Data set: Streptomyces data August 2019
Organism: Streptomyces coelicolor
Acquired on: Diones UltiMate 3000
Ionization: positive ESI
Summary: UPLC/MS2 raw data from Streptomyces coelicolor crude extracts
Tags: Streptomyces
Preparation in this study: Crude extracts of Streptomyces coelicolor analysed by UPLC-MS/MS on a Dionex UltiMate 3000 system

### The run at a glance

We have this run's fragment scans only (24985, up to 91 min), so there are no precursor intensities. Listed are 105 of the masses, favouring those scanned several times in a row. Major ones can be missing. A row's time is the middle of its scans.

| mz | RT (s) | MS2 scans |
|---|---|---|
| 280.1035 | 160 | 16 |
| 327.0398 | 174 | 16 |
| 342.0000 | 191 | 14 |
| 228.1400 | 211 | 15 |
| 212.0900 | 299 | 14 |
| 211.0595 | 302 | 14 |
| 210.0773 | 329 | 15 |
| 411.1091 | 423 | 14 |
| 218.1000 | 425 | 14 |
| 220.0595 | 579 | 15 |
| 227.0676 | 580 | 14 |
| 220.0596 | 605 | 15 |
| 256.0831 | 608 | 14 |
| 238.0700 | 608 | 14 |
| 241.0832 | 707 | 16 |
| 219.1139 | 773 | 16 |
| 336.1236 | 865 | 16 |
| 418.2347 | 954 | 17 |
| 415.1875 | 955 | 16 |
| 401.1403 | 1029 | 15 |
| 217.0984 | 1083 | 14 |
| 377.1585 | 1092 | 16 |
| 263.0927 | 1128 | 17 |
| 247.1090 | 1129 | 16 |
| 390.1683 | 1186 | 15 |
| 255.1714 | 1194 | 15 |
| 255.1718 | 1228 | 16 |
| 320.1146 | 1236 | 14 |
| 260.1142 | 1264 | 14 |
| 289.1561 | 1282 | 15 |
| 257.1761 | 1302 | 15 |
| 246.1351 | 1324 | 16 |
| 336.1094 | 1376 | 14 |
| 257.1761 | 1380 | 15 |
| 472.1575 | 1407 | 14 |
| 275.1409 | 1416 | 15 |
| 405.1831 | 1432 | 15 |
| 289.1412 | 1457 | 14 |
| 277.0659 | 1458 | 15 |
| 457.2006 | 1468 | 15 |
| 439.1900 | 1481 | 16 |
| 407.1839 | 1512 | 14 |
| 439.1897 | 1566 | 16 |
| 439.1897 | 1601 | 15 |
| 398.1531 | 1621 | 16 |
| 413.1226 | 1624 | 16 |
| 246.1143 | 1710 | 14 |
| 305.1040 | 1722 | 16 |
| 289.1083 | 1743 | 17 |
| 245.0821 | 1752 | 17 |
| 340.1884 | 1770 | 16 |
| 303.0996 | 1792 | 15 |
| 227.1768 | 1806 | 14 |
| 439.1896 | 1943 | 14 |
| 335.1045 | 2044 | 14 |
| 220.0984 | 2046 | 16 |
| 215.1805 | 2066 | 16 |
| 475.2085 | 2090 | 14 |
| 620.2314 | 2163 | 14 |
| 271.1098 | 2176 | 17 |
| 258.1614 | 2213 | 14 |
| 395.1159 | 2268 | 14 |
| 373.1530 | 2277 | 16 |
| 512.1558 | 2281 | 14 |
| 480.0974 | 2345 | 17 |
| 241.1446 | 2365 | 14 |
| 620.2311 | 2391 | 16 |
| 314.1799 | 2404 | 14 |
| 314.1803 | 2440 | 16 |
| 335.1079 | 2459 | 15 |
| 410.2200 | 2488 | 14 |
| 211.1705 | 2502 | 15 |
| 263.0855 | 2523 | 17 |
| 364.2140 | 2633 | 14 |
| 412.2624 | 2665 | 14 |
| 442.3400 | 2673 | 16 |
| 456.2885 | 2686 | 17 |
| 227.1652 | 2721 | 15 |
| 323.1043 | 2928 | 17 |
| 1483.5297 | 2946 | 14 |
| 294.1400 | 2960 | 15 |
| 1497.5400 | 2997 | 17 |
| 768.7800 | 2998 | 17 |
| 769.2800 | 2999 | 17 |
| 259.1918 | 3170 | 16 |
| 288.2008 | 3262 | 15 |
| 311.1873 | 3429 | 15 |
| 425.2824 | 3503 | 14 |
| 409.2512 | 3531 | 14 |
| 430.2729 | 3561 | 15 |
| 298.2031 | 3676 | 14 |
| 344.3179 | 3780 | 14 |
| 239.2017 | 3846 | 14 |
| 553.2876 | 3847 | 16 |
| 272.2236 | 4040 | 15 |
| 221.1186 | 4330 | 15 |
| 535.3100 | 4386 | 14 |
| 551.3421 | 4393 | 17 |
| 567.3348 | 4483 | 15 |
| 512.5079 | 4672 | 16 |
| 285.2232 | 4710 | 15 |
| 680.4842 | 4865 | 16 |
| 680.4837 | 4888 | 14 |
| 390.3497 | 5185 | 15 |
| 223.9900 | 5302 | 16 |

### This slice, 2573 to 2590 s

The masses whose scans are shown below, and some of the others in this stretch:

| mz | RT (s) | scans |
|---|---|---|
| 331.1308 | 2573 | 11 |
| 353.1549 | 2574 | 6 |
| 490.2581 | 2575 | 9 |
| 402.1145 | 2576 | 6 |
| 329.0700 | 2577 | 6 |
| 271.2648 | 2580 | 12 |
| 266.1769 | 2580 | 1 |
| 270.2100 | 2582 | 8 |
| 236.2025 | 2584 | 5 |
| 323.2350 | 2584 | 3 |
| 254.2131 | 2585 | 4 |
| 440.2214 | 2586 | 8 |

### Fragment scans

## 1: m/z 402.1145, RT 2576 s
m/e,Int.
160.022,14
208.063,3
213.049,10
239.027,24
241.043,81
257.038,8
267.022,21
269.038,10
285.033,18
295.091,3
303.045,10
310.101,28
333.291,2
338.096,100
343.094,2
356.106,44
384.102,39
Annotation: Tentative composition C19H20N3O5S+.
Assigned peaks:
384.102 C19H18N3O4S+ loss of H2O
356.106 C18H18N3O3S+ loss of CH2O2
338.096 C18H16N3O2S+ loss of CH2O2 + H2O
310.101 C17H16N3OS+ loss of C2H4O4
303.045 C14H11N2O4S+ loss of C5H9NO
285.033 C14H9N2O3S+
269.038 C14H9N2O2S+
257.038 C13H9N2O2S+
241.043 C13H9N2OS+
239.027 C13H7N2OS+
213.049 C12H9N2S+
160.022 C9H6NS+

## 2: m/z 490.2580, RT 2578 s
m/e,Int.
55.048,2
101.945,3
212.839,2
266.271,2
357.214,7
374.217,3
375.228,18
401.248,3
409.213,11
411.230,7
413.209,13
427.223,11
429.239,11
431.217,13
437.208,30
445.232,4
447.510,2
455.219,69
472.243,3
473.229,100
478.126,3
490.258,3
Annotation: Tentative composition C25H36N3O7+.
Assigned peaks:
490.258 C25H36N3O7+ precursor
473.229 C25H33N2O7+ loss of NH3
455.219 C25H31N2O6+ loss of H2O + NH3
445.232 C24H33N2O6+ loss of CH3NO
437.208 C25H29N2O5+ loss of 2 H2O + NH3
431.217 C23H31N2O6+ loss of C2H5NO
429.239 C24H33N2O5+ loss of CH3NO2
427.223 C24H31N2O5+ loss of CH5NO2
413.209 C23H29N2O5+ loss of C2H7NO2
411.230 C24H31N2O4+ loss of CH5NO3
409.213 C24H29N2O4+
375.228 C21H31N2O4+

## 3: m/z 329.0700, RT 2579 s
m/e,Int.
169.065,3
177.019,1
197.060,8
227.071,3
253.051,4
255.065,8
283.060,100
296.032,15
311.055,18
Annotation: Ion C17H13O7+, likely [M+H]+ of C17H12O7; structure open.
Assigned peaks:
311.055 C17H11O6+ loss of H2O
283.060 C16H11O5+ loss of CH2O2
255.065 C15H11O4+ loss of C2H2O3
197.060 C13H9O2+

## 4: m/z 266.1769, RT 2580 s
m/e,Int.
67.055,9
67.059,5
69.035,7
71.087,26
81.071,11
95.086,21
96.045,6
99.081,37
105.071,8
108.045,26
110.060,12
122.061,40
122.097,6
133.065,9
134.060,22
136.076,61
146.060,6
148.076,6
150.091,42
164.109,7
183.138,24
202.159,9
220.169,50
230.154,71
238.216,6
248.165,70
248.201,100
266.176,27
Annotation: Ion C15H24NO3+, likely [M+H]+ of C15H23NO3; structure open.
Assigned peaks:
266.176 C15H24NO3+ precursor
248.165 C15H22NO2+ loss of H2O
230.154 C15H20NO+ loss of 2 H2O
220.169 C14H22NO+ loss of CH2O2
202.159 C14H20N+ loss of CH2O2 + H2O
183.138 C11H19O2+ loss of C4H5NO
150.091 C9H12NO+
148.076 C9H10NO+
146.060 C9H8NO+
136.076 C8H10NO+
134.060 C8H8NO+
133.065 C9H9O+
122.097 C8H12N+
122.061 C7H8NO+
110.060 C6H8NO+
108.045 C6H6NO+
105.071 C8H9+
99.081 C6H11O+
96.045 C5H6NO+
95.086 C7H11+
81.071 C6H9+
71.087 C5H11+
69.035 C4H5O+
67.055 C5H7+

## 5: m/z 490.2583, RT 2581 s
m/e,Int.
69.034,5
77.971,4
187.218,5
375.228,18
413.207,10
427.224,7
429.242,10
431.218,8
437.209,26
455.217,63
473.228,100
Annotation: Tentative composition C25H36N3O7+.
Assigned peaks:
473.228 C25H33N2O7+ loss of NH3
455.217 C25H31N2O6+ loss of H2O + NH3
437.209 C25H29N2O5+ loss of 2 H2O + NH3
431.218 C23H31N2O6+ loss of C2H5NO
429.242 C24H33N2O5+ loss of CH3NO2
427.224 C24H31N2O5+ loss of CH5NO2
413.207 C23H29N2O5+ loss of C2H7NO2
375.228 C21H31N2O4+
187.218 C11H27N2+
69.034 C4H5O+

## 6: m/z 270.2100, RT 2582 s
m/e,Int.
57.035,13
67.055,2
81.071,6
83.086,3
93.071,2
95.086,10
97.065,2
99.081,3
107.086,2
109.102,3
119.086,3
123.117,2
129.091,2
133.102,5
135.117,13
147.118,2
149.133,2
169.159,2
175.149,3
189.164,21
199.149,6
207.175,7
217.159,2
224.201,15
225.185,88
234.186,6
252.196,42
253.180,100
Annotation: Tentative composition C15H28NO3+.
Assigned peaks:
253.180 C15H25O3+ loss of NH3
252.196 C15H26NO2+ loss of H2O
234.186 C15H24NO+ loss of 2 H2O
225.185 C14H25O2+ loss of CH3NO
224.201 C14H26NO+ loss of CH2O2
207.175 C14H23O+ loss of CH5NO2
199.149 C15H19+
189.164 C14H21+
135.117 C10H15+
133.102 C10H13+
95.086 C7H11+
81.071 C6H9+
57.035 C3H5O+

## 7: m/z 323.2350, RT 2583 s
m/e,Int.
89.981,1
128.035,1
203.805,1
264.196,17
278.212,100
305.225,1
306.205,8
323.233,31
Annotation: Ion C18H31N2O3+; neutral C18H30N2O3, RDBE 5; structure open.
Assigned peaks:
323.233 C18H31N2O3+ precursor
278.212 C17H28NO2+ loss of CH3NO
264.196 C16H26NO2+ loss of C2H5NO

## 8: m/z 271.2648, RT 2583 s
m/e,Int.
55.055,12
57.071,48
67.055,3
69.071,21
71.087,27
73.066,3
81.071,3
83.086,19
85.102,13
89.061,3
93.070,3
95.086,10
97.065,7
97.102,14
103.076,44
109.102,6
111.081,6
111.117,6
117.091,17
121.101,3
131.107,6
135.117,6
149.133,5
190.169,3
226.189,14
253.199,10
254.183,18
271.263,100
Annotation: Ion C17H35O2+, likely [M+H]+ of C17H34O2; structure open.
Candidates for C17H34O2 [M+H]+, with the chance of each:
Methyl hexadecanoate, CCCCCCCCCCCCCCCC(=O)OC (0.38)
none of these (0.62)
Assigned peaks:
271.263 C17H35O2+ precursor
149.133 C11H17+
135.117 C10H15+
131.107 C7H15O2+
121.101 C9H13+
117.091 C6H13O2+
111.117 C8H15+
111.081 C7H11O+
109.102 C8H13+
103.076 C5H11O2+
97.102 C7H13+
97.065 C6H9O+
95.086 C7H11+
93.070 C7H9+
85.102 C6H13+
83.086 C6H11+
81.071 C6H9+
73.066 C4H9O+
71.087 C5H11+
69.071 C5H9+
67.055 C5H7+
57.071 C4H9+
55.055 C4H7+

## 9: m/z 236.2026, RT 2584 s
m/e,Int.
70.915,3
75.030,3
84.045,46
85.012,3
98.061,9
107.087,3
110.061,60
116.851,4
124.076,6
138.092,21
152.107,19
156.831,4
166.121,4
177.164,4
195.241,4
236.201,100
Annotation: Ion C15H26NO+, likely [M+H]+ of C15H25NO; structure open.
Assigned peaks:
236.201 C15H26NO+ precursor
177.164 C13H21+ loss of C2H5NO
152.107 C9H14NO+ loss of C6H12
138.092 C8H12NO+ loss of C7H14
124.076 C7H10NO+
110.061 C6H8NO+
107.087 C8H11+
98.061 C5H8NO+
84.045 C4H6NO+

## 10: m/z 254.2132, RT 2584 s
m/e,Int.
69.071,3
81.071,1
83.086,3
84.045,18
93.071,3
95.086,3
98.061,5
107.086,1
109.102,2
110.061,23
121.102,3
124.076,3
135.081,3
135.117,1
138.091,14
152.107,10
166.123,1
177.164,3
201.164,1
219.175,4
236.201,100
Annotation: Ion formula C15H28NO2+; adduct and structure open.
Assigned peaks:
236.201 C15H26NO+ loss of H2O
152.107 C9H14NO+
138.091 C8H12NO+
110.061 C6H8NO+
98.061 C5H8NO+
84.045 C4H6NO+

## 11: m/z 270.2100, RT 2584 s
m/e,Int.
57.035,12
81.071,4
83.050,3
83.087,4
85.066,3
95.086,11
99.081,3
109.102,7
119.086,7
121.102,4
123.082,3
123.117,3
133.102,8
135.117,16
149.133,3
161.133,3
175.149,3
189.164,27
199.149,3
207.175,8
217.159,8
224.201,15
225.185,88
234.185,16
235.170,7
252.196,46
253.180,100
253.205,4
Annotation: Tentative composition C15H28NO3+.
Assigned peaks:
253.180 C15H25O3+ loss of NH3
252.196 C15H26NO2+ loss of H2O
235.170 C15H23O2+ loss of H2O + NH3
234.185 C15H24NO+ loss of 2 H2O
225.185 C14H25O2+ loss of CH3NO
224.201 C14H26NO+ loss of CH2O2
217.159 C15H21O+ loss of 2 H2O + NH3
207.175 C14H23O+ loss of CH5NO2
189.164 C14H21+
135.117 C10H15+
133.102 C10H13+
119.086 C9H11+
109.102 C8H13+
95.086 C7H11+
57.035 C3H5O+

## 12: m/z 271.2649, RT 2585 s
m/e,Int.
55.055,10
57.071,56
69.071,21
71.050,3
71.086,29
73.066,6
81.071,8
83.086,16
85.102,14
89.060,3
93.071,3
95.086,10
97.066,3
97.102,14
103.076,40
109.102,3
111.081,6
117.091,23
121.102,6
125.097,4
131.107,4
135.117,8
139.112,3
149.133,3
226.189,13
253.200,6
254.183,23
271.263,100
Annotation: Ion C17H35O2+, likely [M+H]+ of C17H34O2; structure open. Likely class: Fatty Acyls.
Candidates for C17H34O2 [M+H]+, with the chance of each:
Methyl hexadecanoate, CCCCCCCCCCCCCCCC(=O)OC (0.38)
none of these (0.62)
Assigned peaks:
271.263 C17H35O2+ precursor
149.133 C11H17+
139.112 C9H15O+
135.117 C10H15+
131.107 C7H15O2+
125.097 C8H13O+
121.102 C9H13+
117.091 C6H13O2+
111.081 C7H11O+
109.102 C8H13+
103.076 C5H11O2+
97.102 C7H13+
97.066 C6H9O+
95.086 C7H11+
93.071 C7H9+
85.102 C6H13+
83.086 C6H11+
81.071 C6H9+
73.066 C4H9O+
71.086 C5H11+
71.050 C4H7O+
69.071 C5H9+
57.071 C4H9+
55.055 C4H7+

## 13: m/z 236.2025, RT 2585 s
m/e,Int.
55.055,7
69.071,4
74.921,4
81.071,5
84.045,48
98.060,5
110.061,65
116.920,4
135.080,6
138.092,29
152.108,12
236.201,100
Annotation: Ion formula C15H26NO+; adduct and structure open.
Assigned peaks:
236.201 C15H26NO+ precursor
138.092 C8H12NO+ loss of C7H14
135.080 C9H11O+
110.061 C6H8NO+
98.060 C5H8NO+
84.045 C4H6NO+
81.071 C6H9+
69.071 C5H9+
55.055 C4H7+

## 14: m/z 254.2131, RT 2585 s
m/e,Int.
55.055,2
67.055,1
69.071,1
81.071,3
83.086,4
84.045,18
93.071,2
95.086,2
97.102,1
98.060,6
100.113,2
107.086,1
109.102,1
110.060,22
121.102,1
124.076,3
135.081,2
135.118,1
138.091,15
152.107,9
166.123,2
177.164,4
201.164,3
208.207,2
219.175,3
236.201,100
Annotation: Ion formula C15H28NO2+; adduct and structure open.
Assigned peaks:
236.201 C15H26NO+ loss of H2O
177.164 C13H21+ loss of C2H7NO2
152.107 C9H14NO+
138.091 C8H12NO+
110.060 C6H8NO+
98.060 C5H8NO+
84.045 C4H6NO+
83.086 C6H11+

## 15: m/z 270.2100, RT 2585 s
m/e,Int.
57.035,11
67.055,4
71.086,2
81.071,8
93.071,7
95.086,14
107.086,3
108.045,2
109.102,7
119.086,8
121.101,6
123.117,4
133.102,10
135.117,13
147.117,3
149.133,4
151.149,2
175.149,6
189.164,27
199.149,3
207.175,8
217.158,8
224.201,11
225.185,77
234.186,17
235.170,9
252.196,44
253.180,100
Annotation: Tentative composition C15H28NO3+.
Assigned peaks:
253.180 C15H25O3+ loss of NH3
252.196 C15H26NO2+ loss of H2O
235.170 C15H23O2+ loss of H2O + NH3
234.186 C15H24NO+ loss of 2 H2O
225.185 C14H25O2+ loss of CH3NO
224.201 C14H26NO+ loss of CH2O2
217.158 C15H21O+ loss of 2 H2O + NH3
207.175 C14H23O+ loss of CH5NO2
189.164 C14H21+
175.149 C13H19+
149.133 C11H17+
135.117 C10H15+
133.102 C10H13+
121.101 C9H13+
119.086 C9H11+
109.102 C8H13+
95.086 C7H11+
93.071 C7H9+
81.071 C6H9+
57.035 C3H5O+

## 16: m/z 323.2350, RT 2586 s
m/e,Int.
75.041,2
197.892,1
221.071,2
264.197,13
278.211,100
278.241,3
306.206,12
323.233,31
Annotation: Formula only (level 4): C18H30N2O3, [M+H]+.
Assigned peaks:
323.233 C18H31N2O3+ precursor
306.206 C18H28NO3+ loss of NH3
278.211 C17H28NO2+ loss of CH3NO
264.197 C16H26NO2+ loss of C2H5NO

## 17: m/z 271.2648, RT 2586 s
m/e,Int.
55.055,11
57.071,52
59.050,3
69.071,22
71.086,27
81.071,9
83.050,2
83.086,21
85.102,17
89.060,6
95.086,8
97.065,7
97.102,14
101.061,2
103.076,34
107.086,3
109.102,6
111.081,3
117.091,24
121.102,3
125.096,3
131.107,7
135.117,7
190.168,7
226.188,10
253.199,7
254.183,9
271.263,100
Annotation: Ion C17H35O2+, likely [M+H]+ of C17H34O2; structure open.
Candidates for C17H34O2 [M+H]+, with the chance of each:
Methyl hexadecanoate, CCCCCCCCCCCCCCCC(=O)OC (0.38)
none of these (0.62)
Assigned peaks:
271.263 C17H35O2+ precursor
135.117 C10H15+
131.107 C7H15O2+
125.096 C8H13O+
121.102 C9H13+
117.091 C6H13O2+
111.081 C7H11O+
109.102 C8H13+
107.086 C8H11+
103.076 C5H11O2+
101.061 C5H9O2+
97.102 C7H13+
97.065 C6H9O+
95.086 C7H11+
85.102 C6H13+
83.086 C6H11+
83.050 C5H7O+
81.071 C6H9+
71.086 C5H11+
69.071 C5H9+
59.050 C3H7O+
57.071 C4H9+
55.055 C4H7+

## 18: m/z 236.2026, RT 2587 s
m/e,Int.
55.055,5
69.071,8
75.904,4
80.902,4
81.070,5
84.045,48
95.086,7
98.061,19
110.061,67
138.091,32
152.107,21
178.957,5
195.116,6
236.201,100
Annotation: Ion formula C15H26NO+; adduct and structure open.
Assigned peaks:
236.201 C15H26NO+ precursor
152.107 C9H14NO+ loss of C6H12
138.091 C8H12NO+ loss of C7H14
110.061 C6H8NO+
98.061 C5H8NO+
95.086 C7H11+
84.045 C4H6NO+
81.070 C6H9+
69.071 C5H9+
55.055 C4H7+

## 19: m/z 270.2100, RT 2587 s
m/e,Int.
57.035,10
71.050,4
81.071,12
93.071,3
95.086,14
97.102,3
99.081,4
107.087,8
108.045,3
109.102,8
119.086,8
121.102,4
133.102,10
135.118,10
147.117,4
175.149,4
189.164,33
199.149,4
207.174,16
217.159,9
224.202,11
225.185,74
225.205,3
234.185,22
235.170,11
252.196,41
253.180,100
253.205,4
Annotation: Tentative composition C15H28NO3+.
Assigned peaks:
253.180 C15H25O3+ loss of NH3
252.196 C15H26NO2+ loss of H2O
235.170 C15H23O2+ loss of H2O + NH3
234.185 C15H24NO+ loss of 2 H2O
225.185 C14H25O2+ loss of CH3NO
224.202 C14H26NO+ loss of CH2O2
217.159 C15H21O+ loss of 2 H2O + NH3
207.174 C14H23O+ loss of CH5NO2
189.164 C14H21+
135.118 C10H15+
133.102 C10H13+
121.102 C9H13+
119.086 C9H11+
109.102 C8H13+
107.087 C8H11+
99.081 C6H11O+
95.086 C7H11+
81.071 C6H9+

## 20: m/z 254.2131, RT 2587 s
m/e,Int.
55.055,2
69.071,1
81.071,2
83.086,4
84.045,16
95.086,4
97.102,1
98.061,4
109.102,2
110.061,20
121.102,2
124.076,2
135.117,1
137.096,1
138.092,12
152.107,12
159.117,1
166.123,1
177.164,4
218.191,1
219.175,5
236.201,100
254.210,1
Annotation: Ion formula C15H28NO2+; adduct and structure open.
Assigned peaks:
254.210 C15H28NO2+ precursor
236.201 C15H26NO+ loss of H2O
219.175 C15H23O+ loss of H2O + NH3
152.107 C9H14NO+
138.092 C8H12NO+
110.061 C6H8NO+
84.045 C4H6NO+

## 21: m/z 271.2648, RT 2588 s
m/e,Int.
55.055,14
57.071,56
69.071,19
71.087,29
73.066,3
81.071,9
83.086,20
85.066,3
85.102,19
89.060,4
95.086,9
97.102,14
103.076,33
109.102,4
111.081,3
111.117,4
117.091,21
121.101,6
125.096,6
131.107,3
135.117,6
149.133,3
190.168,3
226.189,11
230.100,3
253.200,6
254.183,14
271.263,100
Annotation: Ion C17H35O2+, likely [M+H]+ of C17H34O2; structure open.
Candidates for C17H34O2 [M+H]+, with the chance of each:
Methyl hexadecanoate, CCCCCCCCCCCCCCCC(=O)OC (0.38)
none of these (0.62)
Assigned peaks:
271.263 C17H35O2+ precursor
149.133 C11H17+
135.117 C10H15+
131.107 C7H15O2+
125.096 C8H13O+
121.101 C9H13+
117.091 C6H13O2+
111.117 C8H15+
111.081 C7H11O+
109.102 C8H13+
103.076 C5H11O2+
97.102 C7H13+
95.086 C7H11+
85.102 C6H13+
85.066 C5H9O+
83.086 C6H11+
81.071 C6H9+
73.066 C4H9O+
71.087 C5H11+
69.071 C5H9+
57.071 C4H9+

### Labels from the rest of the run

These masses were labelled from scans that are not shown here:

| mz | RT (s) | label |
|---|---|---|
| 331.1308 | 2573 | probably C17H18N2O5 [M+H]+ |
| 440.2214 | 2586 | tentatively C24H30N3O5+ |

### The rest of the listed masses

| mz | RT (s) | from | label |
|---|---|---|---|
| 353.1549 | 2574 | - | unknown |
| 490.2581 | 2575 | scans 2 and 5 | tentatively C25H36N3O7+ |
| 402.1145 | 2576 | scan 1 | tentatively C19H20N3O5S+ |
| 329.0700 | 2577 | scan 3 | probably C17H12O7 [M+H]+ |
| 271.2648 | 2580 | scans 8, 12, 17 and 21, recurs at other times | probably C17H34O2 [M+H]+ (perhaps background, or a peak's tail) |
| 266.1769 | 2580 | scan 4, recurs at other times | probably C15H23NO3 [M+H]+ (perhaps background, or a peak's tail) |
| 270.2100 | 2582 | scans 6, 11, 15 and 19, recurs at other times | tentatively C15H28NO3+ (perhaps background, or a peak's tail) |
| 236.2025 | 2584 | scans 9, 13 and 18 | probably C15H25NO [M+H]+ |
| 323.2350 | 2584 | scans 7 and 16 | probably C18H30N2O3 [M+H]+ |
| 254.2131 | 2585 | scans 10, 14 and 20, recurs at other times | C15H28NO2+ (perhaps background, or a peak's tail) |